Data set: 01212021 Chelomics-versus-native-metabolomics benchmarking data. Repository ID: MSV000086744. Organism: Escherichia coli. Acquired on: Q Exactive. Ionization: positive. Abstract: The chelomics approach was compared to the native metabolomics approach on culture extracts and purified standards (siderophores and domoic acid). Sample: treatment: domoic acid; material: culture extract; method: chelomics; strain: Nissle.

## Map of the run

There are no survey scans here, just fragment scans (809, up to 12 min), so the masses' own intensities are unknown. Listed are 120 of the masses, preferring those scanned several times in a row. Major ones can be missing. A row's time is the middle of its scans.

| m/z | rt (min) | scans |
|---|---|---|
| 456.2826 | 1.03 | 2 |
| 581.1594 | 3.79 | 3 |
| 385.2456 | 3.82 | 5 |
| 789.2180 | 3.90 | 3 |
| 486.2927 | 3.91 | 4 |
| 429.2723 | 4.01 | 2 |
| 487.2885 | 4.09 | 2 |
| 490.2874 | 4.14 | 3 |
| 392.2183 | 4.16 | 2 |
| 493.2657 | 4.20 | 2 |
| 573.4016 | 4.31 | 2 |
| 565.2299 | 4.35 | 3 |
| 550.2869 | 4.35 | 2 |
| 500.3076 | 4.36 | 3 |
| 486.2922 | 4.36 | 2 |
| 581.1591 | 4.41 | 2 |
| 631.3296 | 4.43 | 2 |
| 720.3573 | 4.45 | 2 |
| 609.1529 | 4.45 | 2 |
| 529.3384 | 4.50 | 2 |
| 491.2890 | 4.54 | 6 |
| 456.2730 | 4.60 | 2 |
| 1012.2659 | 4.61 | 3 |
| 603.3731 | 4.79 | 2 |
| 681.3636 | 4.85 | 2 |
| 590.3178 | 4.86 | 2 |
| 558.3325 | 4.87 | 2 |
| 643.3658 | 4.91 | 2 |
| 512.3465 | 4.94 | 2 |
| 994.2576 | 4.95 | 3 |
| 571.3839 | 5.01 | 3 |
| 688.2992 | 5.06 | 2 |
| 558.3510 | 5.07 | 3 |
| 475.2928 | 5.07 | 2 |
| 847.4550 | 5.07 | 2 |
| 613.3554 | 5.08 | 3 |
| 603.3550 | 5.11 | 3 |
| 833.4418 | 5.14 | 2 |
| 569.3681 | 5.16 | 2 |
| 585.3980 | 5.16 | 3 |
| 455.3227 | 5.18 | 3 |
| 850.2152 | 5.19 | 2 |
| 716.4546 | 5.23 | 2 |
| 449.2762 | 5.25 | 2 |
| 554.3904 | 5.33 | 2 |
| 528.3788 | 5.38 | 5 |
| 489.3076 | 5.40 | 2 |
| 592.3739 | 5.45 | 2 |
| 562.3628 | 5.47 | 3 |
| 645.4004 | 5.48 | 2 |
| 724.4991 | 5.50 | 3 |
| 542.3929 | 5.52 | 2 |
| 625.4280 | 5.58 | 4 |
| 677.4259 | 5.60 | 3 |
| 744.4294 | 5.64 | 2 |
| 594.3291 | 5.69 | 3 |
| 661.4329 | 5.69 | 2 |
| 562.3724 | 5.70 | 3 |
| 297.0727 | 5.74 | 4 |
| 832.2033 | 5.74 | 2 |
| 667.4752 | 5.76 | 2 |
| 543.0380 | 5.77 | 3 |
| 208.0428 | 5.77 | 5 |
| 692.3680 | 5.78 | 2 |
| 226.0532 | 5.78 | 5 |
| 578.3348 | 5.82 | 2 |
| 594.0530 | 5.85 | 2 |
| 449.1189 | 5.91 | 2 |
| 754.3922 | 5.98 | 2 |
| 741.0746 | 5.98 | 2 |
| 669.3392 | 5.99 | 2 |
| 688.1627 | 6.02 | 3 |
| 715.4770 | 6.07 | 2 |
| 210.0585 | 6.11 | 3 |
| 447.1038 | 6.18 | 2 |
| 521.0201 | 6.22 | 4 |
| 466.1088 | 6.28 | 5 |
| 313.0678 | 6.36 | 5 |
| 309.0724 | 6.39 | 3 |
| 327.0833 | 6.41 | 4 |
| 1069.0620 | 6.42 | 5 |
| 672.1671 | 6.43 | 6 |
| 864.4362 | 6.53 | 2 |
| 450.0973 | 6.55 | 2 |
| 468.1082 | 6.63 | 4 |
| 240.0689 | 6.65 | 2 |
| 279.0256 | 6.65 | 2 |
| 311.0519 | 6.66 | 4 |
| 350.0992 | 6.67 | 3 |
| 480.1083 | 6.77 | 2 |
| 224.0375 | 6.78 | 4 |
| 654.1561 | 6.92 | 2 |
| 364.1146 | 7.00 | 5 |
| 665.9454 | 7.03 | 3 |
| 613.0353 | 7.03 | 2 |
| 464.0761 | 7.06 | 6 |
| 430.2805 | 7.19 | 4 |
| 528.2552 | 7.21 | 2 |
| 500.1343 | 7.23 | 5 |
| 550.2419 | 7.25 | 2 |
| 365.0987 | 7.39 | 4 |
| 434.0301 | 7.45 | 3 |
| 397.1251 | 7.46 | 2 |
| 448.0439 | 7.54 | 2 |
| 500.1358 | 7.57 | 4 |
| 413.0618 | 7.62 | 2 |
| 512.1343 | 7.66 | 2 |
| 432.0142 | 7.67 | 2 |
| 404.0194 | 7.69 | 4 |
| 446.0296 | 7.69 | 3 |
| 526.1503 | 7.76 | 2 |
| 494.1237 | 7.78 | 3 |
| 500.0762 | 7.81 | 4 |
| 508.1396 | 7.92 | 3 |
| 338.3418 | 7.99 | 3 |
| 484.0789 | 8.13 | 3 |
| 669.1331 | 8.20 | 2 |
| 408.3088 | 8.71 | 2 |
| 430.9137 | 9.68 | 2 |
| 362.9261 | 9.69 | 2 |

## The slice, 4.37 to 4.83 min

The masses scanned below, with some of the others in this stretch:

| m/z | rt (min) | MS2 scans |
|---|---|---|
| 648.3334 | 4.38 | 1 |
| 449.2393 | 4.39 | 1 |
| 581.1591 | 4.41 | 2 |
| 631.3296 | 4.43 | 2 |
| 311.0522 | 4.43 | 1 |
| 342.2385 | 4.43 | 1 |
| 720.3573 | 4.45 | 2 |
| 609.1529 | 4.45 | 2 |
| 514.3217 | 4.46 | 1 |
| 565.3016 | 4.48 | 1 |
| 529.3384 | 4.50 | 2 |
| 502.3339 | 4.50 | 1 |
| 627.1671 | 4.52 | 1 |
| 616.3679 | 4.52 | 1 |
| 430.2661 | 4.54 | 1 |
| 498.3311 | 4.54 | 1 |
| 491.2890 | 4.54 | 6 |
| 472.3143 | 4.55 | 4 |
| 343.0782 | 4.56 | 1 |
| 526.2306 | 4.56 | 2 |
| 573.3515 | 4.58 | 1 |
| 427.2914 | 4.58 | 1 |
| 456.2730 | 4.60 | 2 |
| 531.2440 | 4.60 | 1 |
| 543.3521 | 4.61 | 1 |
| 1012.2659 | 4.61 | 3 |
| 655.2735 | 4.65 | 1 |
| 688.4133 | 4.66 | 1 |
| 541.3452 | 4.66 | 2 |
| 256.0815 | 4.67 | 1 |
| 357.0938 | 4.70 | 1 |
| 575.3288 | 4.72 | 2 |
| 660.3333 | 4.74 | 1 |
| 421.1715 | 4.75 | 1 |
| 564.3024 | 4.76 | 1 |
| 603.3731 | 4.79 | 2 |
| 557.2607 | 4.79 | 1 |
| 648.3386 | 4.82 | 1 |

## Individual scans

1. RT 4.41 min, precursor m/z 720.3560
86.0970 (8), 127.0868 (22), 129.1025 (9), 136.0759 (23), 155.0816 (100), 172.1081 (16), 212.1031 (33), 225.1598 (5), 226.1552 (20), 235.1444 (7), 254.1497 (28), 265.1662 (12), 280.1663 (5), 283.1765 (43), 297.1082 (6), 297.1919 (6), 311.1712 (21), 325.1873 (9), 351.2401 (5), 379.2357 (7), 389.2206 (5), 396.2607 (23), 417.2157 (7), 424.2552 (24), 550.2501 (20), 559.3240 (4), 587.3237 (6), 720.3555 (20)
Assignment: Ion C33H50N7O11+, likely [M+H]+ of C33H49N7O11; structure open.
Peak assignments: 86.0970 C5H12N+; 127.0868 C6H11N2O+; 129.1025 C6H13N2O+; 136.0759 C8H10NO+; 155.0816 C7H11N2O2+; 172.1081 C7H14N3O2+; 212.1031 C9H14N3O3+; 225.1598 C12H21N2O2+; 226.1552 C11H20N3O2+; 235.1444 C13H19N2O2+; 254.1497 C12H20N3O3+; 280.1663 C14H22N3O3+; 297.1082 C13H17N2O6+; 720.3555 C33H50N7O11+ precursor

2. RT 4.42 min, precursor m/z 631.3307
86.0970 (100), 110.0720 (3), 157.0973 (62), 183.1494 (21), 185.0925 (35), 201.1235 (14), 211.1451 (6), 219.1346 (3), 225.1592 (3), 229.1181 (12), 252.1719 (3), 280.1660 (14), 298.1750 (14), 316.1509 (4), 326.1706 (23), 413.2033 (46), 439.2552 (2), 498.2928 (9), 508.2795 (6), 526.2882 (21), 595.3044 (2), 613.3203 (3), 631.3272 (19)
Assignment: Ion C27H47N6O11+, likely [M+H]+ of C27H46N6O11; structure open.
Peak assignments: 86.0970 C5H12N+; 157.0973 C7H13N2O2+; 183.1494 C10H19N2O+; 185.0925 C8H13N2O3+; 201.1235 C9H17N2O3+; 211.1451 C11H19N2O2+; 229.1181 C10H17N2O4+; 280.1660 C14H22N3O3+; 316.1509 C13H22N3O6+; 508.2795 C24H38N5O7+; 526.2882 C24H40N5O8+; 631.3272 C27H47N6O11+ precursor

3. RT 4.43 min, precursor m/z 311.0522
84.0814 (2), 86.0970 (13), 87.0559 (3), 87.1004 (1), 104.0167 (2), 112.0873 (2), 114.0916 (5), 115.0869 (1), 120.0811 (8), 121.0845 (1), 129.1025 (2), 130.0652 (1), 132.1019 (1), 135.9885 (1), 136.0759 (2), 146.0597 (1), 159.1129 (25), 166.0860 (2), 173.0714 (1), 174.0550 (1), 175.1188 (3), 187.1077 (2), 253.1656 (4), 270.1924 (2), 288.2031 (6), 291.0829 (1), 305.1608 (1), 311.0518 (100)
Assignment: Candidate ion formulas, none certain: C13H15N2O3S2+ 0.21. By mass alone: 87.0559 C3H7N2O+, 86.0970 C5H12N+, 84.0814 C5H10N+. Often a marker: 86.0970 (leucine or isoleucine immonium); isomers are possible.

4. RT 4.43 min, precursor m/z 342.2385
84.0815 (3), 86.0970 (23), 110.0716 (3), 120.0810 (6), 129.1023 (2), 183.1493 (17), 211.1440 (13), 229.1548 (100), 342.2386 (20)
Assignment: [M+H]+ of diprotin A (C17H31N3O4); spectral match. CCC(C)C(N)C(=O)N1CCCC1C(=O)NC(C(=O)O)C(C)CC Stereochemistry is not determined.
Peak assignments: 86.0970 C5H12N+; 183.1493 C10H19N2O+; 211.1440 C11H19N2O2+; 229.1548 C11H21N2O3+; 342.2386 C17H32N3O4+ precursor

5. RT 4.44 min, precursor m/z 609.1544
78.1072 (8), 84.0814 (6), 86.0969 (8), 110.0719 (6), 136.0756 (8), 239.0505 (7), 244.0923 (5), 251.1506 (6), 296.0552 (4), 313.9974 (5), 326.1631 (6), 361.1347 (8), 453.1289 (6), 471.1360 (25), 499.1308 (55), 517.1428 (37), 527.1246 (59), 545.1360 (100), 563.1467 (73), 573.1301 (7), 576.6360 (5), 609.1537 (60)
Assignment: By mass alone: 86.0969 C5H12N+, 84.0814 C5H10N+.

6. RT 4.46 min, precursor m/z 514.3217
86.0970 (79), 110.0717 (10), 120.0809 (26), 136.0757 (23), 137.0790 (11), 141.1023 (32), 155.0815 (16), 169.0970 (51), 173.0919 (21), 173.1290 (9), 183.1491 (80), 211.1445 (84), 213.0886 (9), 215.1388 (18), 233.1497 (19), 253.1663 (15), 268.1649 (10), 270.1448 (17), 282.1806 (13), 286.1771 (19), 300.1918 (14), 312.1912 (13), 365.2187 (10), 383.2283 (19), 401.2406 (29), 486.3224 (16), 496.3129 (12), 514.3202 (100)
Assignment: Precursor loses H2O to 496.3129. By mass alone: 173.0919 C7H13N2O3+, 120.0809 C8H10N+, 86.0970 C5H12N+. Often a marker: 120.0809 (phenylalanine immonium), 86.0970 (leucine or isoleucine immonium); isomers are possible.

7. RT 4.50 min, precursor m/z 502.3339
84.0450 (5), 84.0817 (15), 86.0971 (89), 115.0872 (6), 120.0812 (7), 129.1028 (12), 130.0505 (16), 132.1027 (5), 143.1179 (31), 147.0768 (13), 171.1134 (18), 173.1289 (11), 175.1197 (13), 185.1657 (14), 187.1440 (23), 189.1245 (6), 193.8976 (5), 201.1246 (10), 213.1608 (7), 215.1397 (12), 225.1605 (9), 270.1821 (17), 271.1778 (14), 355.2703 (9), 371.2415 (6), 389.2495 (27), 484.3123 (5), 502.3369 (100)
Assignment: By mass alone: 147.0768 C5H11N2O3+, 132.1027 C6H14NO2+, 130.0505 C5H8NO3+, 129.1028 C6H13N2O+, 120.0812 C8H10N+, 115.0872 C5H11N2O+, 86.0971 C5H12N+, 84.0817 C5H10N+, 84.0450 C4H6NO+. Often a marker: 86.0971 (leucine or isoleucine immonium), 84.0817 (lysine or pipecolate immonium); isomers are possible.

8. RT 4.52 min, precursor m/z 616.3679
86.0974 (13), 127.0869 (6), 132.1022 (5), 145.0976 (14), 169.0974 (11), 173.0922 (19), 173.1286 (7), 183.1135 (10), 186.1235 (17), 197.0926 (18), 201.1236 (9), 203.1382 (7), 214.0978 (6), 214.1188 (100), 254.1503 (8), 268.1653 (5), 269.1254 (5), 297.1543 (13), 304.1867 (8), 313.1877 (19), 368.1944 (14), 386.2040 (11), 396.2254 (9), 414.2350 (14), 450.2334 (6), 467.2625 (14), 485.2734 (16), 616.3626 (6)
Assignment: Ion C27H50N7O9+, likely [M+H]+ of C27H49N7O9; structure open.
Peak assignments: 86.0974 C5H12N+; 127.0869 C6H11N2O+; 132.1022 C6H14NO2+; 145.0976 C6H13N2O2+; 169.0974 C8H13N2O2+; 173.0922 C7H13N2O3+; 173.1286 C8H17N2O2+; 183.1135 C9H15N2O2+; 186.1235 C8H16N3O2+; 197.0926 C9H13N2O3+; 201.1236 C9H17N2O3+; 214.0978 C12H12N3O+; 214.1188 C9H16N3O3+; 254.1503 C12H20N3O3+; 268.1653 C13H22N3O3+; 269.1254 C11H17N4O4+; 297.1543 C12H25O8+; 304.1867 C13H26N3O5+; 386.2040 C16H28N5O6+; 414.2350 C18H32N5O6+; 616.3626 C27H50N7O9+ precursor

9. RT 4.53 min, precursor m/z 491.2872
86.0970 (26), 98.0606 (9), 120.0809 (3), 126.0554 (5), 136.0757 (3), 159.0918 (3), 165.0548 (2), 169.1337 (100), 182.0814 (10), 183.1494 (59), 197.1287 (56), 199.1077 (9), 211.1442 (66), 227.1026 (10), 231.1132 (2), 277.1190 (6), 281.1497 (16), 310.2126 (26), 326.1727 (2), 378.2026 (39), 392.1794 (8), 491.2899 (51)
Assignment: Ion C25H39N4O6+, likely [M+H]+ of C25H38N4O6; structure open.
Peak assignments: 86.0970 C5H12N+; 98.0606 C5H8NO+; 126.0554 C6H8NO2+; 169.1337 C9H17N2O+; 182.0814 C9H12NO3+; 183.1494 C10H19N2O+; 197.1287 C10H17N2O2+; 199.1077 C9H15N2O3+; 211.1442 C11H19N2O2+; 227.1026 C10H15N2O4+; 277.1190 C14H17N2O4+; 281.1497 C14H21N2O4+; 310.2126 C16H28N3O3+; 378.2026 C19H28N3O5+; 491.2899 C25H39N4O6+ precursor

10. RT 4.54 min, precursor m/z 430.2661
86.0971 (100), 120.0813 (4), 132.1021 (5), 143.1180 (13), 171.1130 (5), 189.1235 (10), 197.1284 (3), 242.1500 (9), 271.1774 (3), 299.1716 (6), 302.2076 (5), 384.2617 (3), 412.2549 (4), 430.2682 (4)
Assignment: Ion C19H36N5O6+, likely [M+H]+ of C19H35N5O6; structure open.
Peak assignments: 86.0971 C5H12N+; 120.0813 C8H10N+; 132.1021 C6H14NO2+; 143.1180 C7H15N2O+; 171.1130 C8H15N2O2+; 189.1235 C8H17N2O3+; 242.1500 C11H20N3O3+; 299.1716 C13H23N4O4+; 302.2076 C14H28N3O4+; 412.2549 C19H34N5O5+; 430.2682 C19H36N5O6+ precursor

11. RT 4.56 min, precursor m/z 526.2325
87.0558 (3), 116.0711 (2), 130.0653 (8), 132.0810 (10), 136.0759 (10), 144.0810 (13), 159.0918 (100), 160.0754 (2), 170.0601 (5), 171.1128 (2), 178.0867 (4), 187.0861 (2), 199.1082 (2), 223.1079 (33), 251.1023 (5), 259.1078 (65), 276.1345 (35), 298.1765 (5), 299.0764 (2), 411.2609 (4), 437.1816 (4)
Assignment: Ion C26H32N5O7+, likely [M+H]+ of C26H31N5O7; structure open.
Peak assignments: 130.0653 C9H8N+; 132.0810 C9H10N+; 136.0759 C8H10NO+; 144.0810 C10H10N+; 159.0918 C10H11N2+; 170.0601 C11H8NO+; 178.0867 C10H12NO2+; 223.1079 C11H15N2O3+; 251.1023 C12H15N2O4+; 259.1078 C14H15N2O3+; 276.1345 C14H18N3O3+; 298.1765 C14H24N3O4+
Candidates for C26H31N5O7 [M+H]+, with the chance of each: CC(NC(=O)C(Cc1c[nH]c2ccccc12)NC(=O)C(Cc1ccc(O)cc1)NC(=O)C(N)CO)C(=O)O (in silico): 21%; none of these: 79%

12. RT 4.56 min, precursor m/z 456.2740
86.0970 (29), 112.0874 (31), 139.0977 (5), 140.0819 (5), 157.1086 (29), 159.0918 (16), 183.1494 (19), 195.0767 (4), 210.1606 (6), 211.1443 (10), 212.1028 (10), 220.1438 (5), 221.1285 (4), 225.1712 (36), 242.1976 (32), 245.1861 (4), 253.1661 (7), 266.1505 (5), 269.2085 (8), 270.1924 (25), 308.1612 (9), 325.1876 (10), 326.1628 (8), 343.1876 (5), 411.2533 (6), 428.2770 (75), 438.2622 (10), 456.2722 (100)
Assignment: Candidate ion formulas, none certain: C23H34N7O3+ 0.11. Precursor loses H2O to 438.2622. By mass alone: 159.0918 C10H11N2+, 157.1086 C6H13N4O+, 140.0819 C6H10N3O+, 139.0977 C6H11N4+, 86.0970 C5H12N+. Often a marker: 159.0918 (tryptophan immonium), 86.0970 (leucine or isoleucine immonium); isomers are possible.

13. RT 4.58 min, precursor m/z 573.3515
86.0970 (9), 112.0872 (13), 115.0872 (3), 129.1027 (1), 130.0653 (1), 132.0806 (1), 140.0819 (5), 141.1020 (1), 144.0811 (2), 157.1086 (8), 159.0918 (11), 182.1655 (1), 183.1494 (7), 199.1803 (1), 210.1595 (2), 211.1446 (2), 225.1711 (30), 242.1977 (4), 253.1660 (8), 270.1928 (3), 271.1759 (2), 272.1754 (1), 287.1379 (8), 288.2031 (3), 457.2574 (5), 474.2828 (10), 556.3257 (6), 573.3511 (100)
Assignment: Ion C28H45N8O5+, likely [M+H]+ of C28H44N8O5; structure open.
Peak assignments: 86.0970 C5H12N+; 112.0872 C5H10N3+; 115.0872 C5H11N2O+; 129.1027 C6H13N2O+; 130.0653 C9H8N+; 132.0806 C9H10N+; 140.0819 C6H10N3O+; 141.1020 C7H13N2O+; 144.0811 C10H10N+; 157.1086 C6H13N4O+; 159.0918 C10H11N2+; 182.1655 C10H20N3+; 183.1494 C10H19N2O+; 199.1803 C11H23N2O+; 211.1446 C11H19N2O2+; 225.1711 C11H21N4O+; 242.1977 C11H24N5O+; 253.1660 C12H21N4O2+; 270.1928 C12H24N5O2+; 272.1754 C16H22N3O+; 287.1379 C12H15N8O+; 288.2031 C12H26N5O3+; 457.2574 C23H33N6O4+; 474.2828 C23H36N7O4+; 556.3257 C28H42N7O5+; 573.3511 C28H45N8O5+ precursor

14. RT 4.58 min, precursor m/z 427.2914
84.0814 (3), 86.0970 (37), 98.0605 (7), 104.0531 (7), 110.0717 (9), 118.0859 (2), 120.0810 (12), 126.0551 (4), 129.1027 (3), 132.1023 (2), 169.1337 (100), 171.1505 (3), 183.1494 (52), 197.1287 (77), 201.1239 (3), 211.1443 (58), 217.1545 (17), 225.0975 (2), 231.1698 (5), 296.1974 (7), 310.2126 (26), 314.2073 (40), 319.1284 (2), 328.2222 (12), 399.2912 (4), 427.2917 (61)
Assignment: Ion C21H39N4O5+, likely [M+H]+ of C21H38N4O5; structure open.
Peak assignments: 86.0970 C5H12N+; 98.0605 C5H8NO+; 110.0717 C5H8N3+; 120.0810 C8H10N+; 169.1337 C9H17N2O+; 183.1494 C10H19N2O+; 197.1287 C10H17N2O2+; 211.1443 C11H19N2O2+; 217.1545 C10H21N2O3+; 231.1698 C11H23N2O3+; 296.1974 C15H26N3O3+; 310.2126 C16H28N3O3+; 314.2073 C15H28N3O4+; 328.2222 C16H30N3O4+; 427.2917 C21H39N4O5+ precursor
Candidates for C21H38N4O5 [M+H]+, with the chance of each: CCC(C)C(N)C(=O)N1CCCC1C(=O)NC(C(=O)NC(C(=O)O)C(C)C)C(C)C (in silico): 8%; CC(C)CC(N)C(=O)N1CCCC1C(=O)NC(C(=O)NC(C(=O)O)C(C)C)C(C)C (in silico): 7%; none of these: 85%

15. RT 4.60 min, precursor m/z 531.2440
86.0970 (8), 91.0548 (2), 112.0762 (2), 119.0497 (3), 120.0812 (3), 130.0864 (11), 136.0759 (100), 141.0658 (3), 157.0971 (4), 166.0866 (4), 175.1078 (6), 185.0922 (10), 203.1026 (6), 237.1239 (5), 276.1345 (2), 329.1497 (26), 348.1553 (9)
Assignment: Ion C26H35N4O8+, likely [M+H]+ of C26H34N4O8; structure open. Class: Polypeptides.
Peak assignments: 86.0970 C5H12N+; 130.0864 C6H12NO2+; 136.0759 C8H10NO+; 157.0971 C7H13N2O2+; 166.0866 C9H12NO2+; 175.1078 C7H15N2O3+; 185.0922 C8H13N2O3+; 203.1026 C8H15N2O4+; 237.1239 C12H17N2O3+; 329.1497 C18H21N2O4+; 348.1553 C17H22N3O5+
Candidates for C26H34N4O8 [M+H]+, with the chance of each: CC(O)C(N)C(=O)NC(C(=O)NC(Cc1ccc(O)cc1)C(=O)NC(Cc1ccccc1)C(=O)O)C(C)O (in silico): 19%; none of these: 81%

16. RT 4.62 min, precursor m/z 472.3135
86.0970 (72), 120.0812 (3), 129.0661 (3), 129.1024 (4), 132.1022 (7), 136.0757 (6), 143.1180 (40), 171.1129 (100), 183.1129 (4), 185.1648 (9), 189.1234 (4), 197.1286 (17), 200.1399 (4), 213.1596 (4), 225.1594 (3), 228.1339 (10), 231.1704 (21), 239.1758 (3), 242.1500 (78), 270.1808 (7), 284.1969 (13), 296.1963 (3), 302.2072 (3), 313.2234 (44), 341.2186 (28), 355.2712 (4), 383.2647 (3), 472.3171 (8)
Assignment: Ion C22H42N5O6+, likely [M+H]+ of C22H41N5O6; structure open.
Peak assignments: 86.0970 C5H12N+; 129.1024 C6H13N2O+; 132.1022 C6H14NO2+; 136.0757 C8H10NO+; 143.1180 C7H15N2O+; 171.1129 C8H15N2O2+; 185.1648 C10H21N2O+; 189.1234 C8H17N2O3+; 197.1286 C10H17N2O2+; 228.1339 C10H18N3O3+; 231.1704 C11H23N2O3+; 242.1500 C11H20N3O3+; 270.1808 C13H24N3O3+; 284.1969 C14H26N3O3+; 313.2234 C15H29N4O3+; 341.2186 C16H29N4O4+; 355.2712 C18H35N4O3+; 472.3171 C22H42N5O6+ precursor

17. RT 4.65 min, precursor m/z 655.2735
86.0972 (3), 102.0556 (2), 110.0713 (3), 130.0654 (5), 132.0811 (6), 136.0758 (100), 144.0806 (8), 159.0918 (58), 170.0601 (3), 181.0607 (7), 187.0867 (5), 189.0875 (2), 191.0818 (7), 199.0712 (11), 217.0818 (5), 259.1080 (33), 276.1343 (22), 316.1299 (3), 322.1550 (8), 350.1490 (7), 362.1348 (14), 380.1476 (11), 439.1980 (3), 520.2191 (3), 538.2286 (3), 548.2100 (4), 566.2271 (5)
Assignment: Ion C31H39N6O10+, likely [M+H]+ of C31H38N6O10; structure open.
Peak assignments: 130.0654 C9H8N+; 132.0811 C9H10N+; 136.0758 C8H10NO+; 144.0806 C10H10N+; 159.0918 C10H11N2+; 181.0607 C8H9N2O3+; 187.0867 C11H11N2O+; 191.0818 C10H11N2O2+; 199.0712 C8H11N2O4+; 217.0818 C8H13N2O5+; 259.1080 C14H15N2O3+; 276.1343 C14H18N3O3+; 322.1550 C19H20N3O2+; 362.1348 C17H20N3O6+; 566.2271 C28H32N5O8+
Candidates for C31H38N6O10 [M+H]+, with the chance of each: CC(NC(=O)C(Cc1c[nH]c2ccccc12)NC(=O)C(Cc1ccc(O)cc1)NC(=O)C(CO)NC(=O)C(N)CCC(=O)O)C(=O)O (in silico): 21%; none of these: 79%

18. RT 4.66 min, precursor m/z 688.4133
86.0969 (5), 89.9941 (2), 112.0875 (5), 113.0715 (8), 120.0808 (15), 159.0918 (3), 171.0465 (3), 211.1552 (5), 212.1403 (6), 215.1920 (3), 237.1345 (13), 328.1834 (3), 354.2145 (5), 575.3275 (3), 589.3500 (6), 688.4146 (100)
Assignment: Ion C33H54N9O7+, likely [M+H]+ of C33H53N9O7; structure open.
Peak assignments: 86.0969 C5H12N+; 112.0875 C5H10N3+; 113.0715 C5H9N2O+; 120.0808 C8H10N+; 159.0918 C10H11N2+; 211.1552 C10H19N4O+; 212.1403 C10H18N3O2+; 688.4146 C33H54N9O7+ precursor

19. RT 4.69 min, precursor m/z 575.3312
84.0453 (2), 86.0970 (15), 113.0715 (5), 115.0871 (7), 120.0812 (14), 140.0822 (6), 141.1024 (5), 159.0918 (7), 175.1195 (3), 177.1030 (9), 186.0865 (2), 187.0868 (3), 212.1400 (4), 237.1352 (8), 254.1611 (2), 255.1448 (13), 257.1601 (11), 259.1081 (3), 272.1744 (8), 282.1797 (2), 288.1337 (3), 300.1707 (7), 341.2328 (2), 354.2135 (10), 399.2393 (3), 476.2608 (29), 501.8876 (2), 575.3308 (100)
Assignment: Candidate ion formulas, none certain: C29H48N2NaO8+ 0.10. By mass alone: 159.0918 C10H11N2+, 120.0812 C8H10N+, 115.0871 C5H11N2O+, 113.0715 C5H9N2O+, 86.0970 C5H12N+, 84.0453 C4H6NO+. Often a marker: 159.0918 (tryptophan immonium), 120.0812 (phenylalanine immonium), 86.0970 (leucine or isoleucine immonium); isomers are possible.

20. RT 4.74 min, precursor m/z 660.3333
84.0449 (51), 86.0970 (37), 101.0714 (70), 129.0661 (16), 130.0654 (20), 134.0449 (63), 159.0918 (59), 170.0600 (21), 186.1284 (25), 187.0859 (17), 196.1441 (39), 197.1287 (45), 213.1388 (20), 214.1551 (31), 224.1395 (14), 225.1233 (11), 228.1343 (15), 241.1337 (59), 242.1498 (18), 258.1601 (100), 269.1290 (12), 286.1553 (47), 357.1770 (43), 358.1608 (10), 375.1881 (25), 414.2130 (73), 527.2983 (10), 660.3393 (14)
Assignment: Ion C31H46N7O9+, likely [M+H]+ of C31H45N7O9; structure open. Class: Carboxylic acids and derivatives.
Peak assignments: 84.0449 C4H6NO+; 86.0970 C5H12N+; 101.0714 C4H9N2O+; 129.0661 C5H9N2O2+; 130.0654 C9H8N+; 134.0449 C4H8NO4+; 159.0918 C10H11N2+; 170.0600 C11H8NO+; 186.1284 C13H16N+; 187.0859 C9H9N5+•; 196.1441 C10H18N3O+; 197.1287 C10H17N2O2+; 213.1388 C14H17N2+; 214.1551 C10H20N3O2+; 224.1395 C11H18N3O2+; 225.1233 C11H17N2O3+; 228.1343 C10H18N3O3+; 241.1337 C15H17N2O+; 242.1498 C11H20N3O3+; 258.1601 C15H20N3O+; 269.1290 C16H17N2O2+; 286.1553 C16H20N3O2+; 357.1770 C15H25N4O6+; 375.1881 C15H27N4O7+; 660.3393 C31H46N7O9+ precursor
Candidates for C31H45N7O9 [M+H]+, with the chance of each: CCC(C)C(NC(=O)C(CCC(N)=O)NC(=O)C(NC(=O)C(N)Cc1c[nH]c2ccccc12)C(C)C)C(=O)NC(CC(=O)O)C(=O)O (in silico): 10%; none of these: 90%

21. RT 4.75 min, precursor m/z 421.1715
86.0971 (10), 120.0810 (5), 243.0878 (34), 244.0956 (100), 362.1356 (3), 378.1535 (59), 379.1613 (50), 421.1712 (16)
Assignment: Ion C19H25N4O7+, likely [M+H]+ of C19H24N4O7; structure open.
Peak assignments: 86.0971 C5H12N+; 120.0810 C8H10N+; 379.1613 C17H23N4O6+; 421.1712 C19H25N4O7+ precursor
Candidates for C19H24N4O7 [M+H]+, with the chance of each: CC(=O)N1c2cc(C)c(C)cc2N(CC(O)C(O)C(O)CO)c2[nH]c(=O)[nH]c(=O)c21 (in silico): 20%; none of these: 80%

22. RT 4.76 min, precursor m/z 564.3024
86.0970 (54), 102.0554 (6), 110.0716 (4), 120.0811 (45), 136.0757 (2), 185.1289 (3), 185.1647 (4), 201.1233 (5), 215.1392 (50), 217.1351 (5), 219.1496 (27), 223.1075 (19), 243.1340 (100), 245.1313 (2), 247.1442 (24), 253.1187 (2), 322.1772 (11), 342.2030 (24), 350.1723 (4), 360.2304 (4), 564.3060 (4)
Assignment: Ion C27H42N5O8+, likely [M+H]+ of C27H41N5O8; structure open.
Peak assignments: 86.0970 C5H12N+; 102.0554 C4H8NO2+; 110.0716 C5H8N3+; 120.0811 C8H10N+; 185.1647 C10H21N2O+; 201.1233 C9H17N2O3+; 215.1392 C10H19N2O3+; 217.1351 C13H17N2O+; 219.1496 C13H19N2O+; 223.1075 C11H15N2O3+; 243.1340 C11H19N2O4+; 247.1442 C14H19N2O2+; 322.1772 C16H24N3O4+; 342.2030 C16H28N3O5+; 564.3060 C27H42N5O8+ precursor

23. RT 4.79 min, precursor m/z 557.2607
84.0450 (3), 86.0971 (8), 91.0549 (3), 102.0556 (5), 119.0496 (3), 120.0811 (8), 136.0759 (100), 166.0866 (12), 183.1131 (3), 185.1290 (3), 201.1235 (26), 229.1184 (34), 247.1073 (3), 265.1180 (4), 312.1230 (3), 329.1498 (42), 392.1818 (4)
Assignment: Ion C28H37N4O8+, likely [M+H]+ of C28H36N4O8; structure open. Class: Polypeptides.
Peak assignments: 86.0971 C5H12N+; 102.0556 C4H8NO2+; 120.0811 C8H10N+; 136.0759 C8H10NO+; 166.0866 C9H12NO2+; 201.1235 C9H17N2O3+; 229.1184 C10H17N2O4+; 265.1180 C13H17N2O4+; 329.1498 C18H21N2O4+
Candidates for C28H36N4O8 [M+H]+, with the chance of each: CC(C)C(N)C(=O)NC(CCC(=O)O)C(=O)NC(Cc1ccc(O)cc1)C(=O)NC(Cc1ccccc1)C(=O)O: 23%; none of these: 77%

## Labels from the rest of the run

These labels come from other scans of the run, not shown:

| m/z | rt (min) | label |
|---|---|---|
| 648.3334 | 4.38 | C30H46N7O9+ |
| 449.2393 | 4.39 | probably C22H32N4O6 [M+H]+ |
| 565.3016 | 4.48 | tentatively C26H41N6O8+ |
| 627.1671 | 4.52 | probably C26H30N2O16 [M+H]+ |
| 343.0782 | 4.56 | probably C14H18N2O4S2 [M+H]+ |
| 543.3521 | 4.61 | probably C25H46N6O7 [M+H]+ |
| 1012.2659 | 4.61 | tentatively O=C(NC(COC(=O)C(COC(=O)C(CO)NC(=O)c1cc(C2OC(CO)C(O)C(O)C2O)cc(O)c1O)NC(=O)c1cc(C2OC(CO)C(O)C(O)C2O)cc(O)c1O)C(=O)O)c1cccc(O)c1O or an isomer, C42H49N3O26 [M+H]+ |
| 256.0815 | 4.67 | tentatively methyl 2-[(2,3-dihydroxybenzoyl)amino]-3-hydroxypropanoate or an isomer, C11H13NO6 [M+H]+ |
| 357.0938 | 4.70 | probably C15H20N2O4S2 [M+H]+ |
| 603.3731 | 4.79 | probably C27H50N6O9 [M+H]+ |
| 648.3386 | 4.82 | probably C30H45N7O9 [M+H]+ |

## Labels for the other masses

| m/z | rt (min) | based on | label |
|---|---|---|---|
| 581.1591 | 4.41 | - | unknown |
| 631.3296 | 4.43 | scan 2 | probably C27H46N6O11 [M+H]+ |
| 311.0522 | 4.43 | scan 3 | unknown |
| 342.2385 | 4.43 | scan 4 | putatively diprotin A or an isomer, C17H31N3O4 [M+H]+ |
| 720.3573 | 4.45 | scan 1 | probably C33H49N7O11 [M+H]+ |
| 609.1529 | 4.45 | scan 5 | unknown |
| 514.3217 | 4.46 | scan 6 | unknown |
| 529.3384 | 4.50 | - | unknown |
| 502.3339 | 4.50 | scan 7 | unknown |
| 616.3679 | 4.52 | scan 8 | probably C27H49N7O9 [M+H]+ |
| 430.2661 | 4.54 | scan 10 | probably C19H35N5O6 [M+H]+ |
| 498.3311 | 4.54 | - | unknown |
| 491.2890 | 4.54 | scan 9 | probably C25H38N4O6 [M+H]+ |
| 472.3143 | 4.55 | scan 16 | probably C22H41N5O6 [M+H]+ |
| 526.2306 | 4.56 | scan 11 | probably C26H31N5O7 [M+H]+ |
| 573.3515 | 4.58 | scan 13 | probably C28H44N8O5 [M+H]+ |
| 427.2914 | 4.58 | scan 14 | probably C21H38N4O5 [M+H]+ |
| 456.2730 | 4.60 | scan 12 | unknown |
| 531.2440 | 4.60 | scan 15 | probably C26H34N4O8 [M+H]+ |
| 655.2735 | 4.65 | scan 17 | probably C31H38N6O10 [M+H]+ |
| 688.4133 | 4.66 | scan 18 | probably C33H53N9O7 [M+H]+ |
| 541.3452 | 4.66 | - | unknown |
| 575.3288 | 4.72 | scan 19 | unknown |
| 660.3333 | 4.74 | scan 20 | probably C31H45N7O9 [M+H]+ |
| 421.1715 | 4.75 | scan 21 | probably C19H24N4O7 [M+H]+ |
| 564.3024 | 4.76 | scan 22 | probably C27H41N5O8 [M+H]+ |
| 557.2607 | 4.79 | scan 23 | probably C28H36N4O8 [M+H]+ |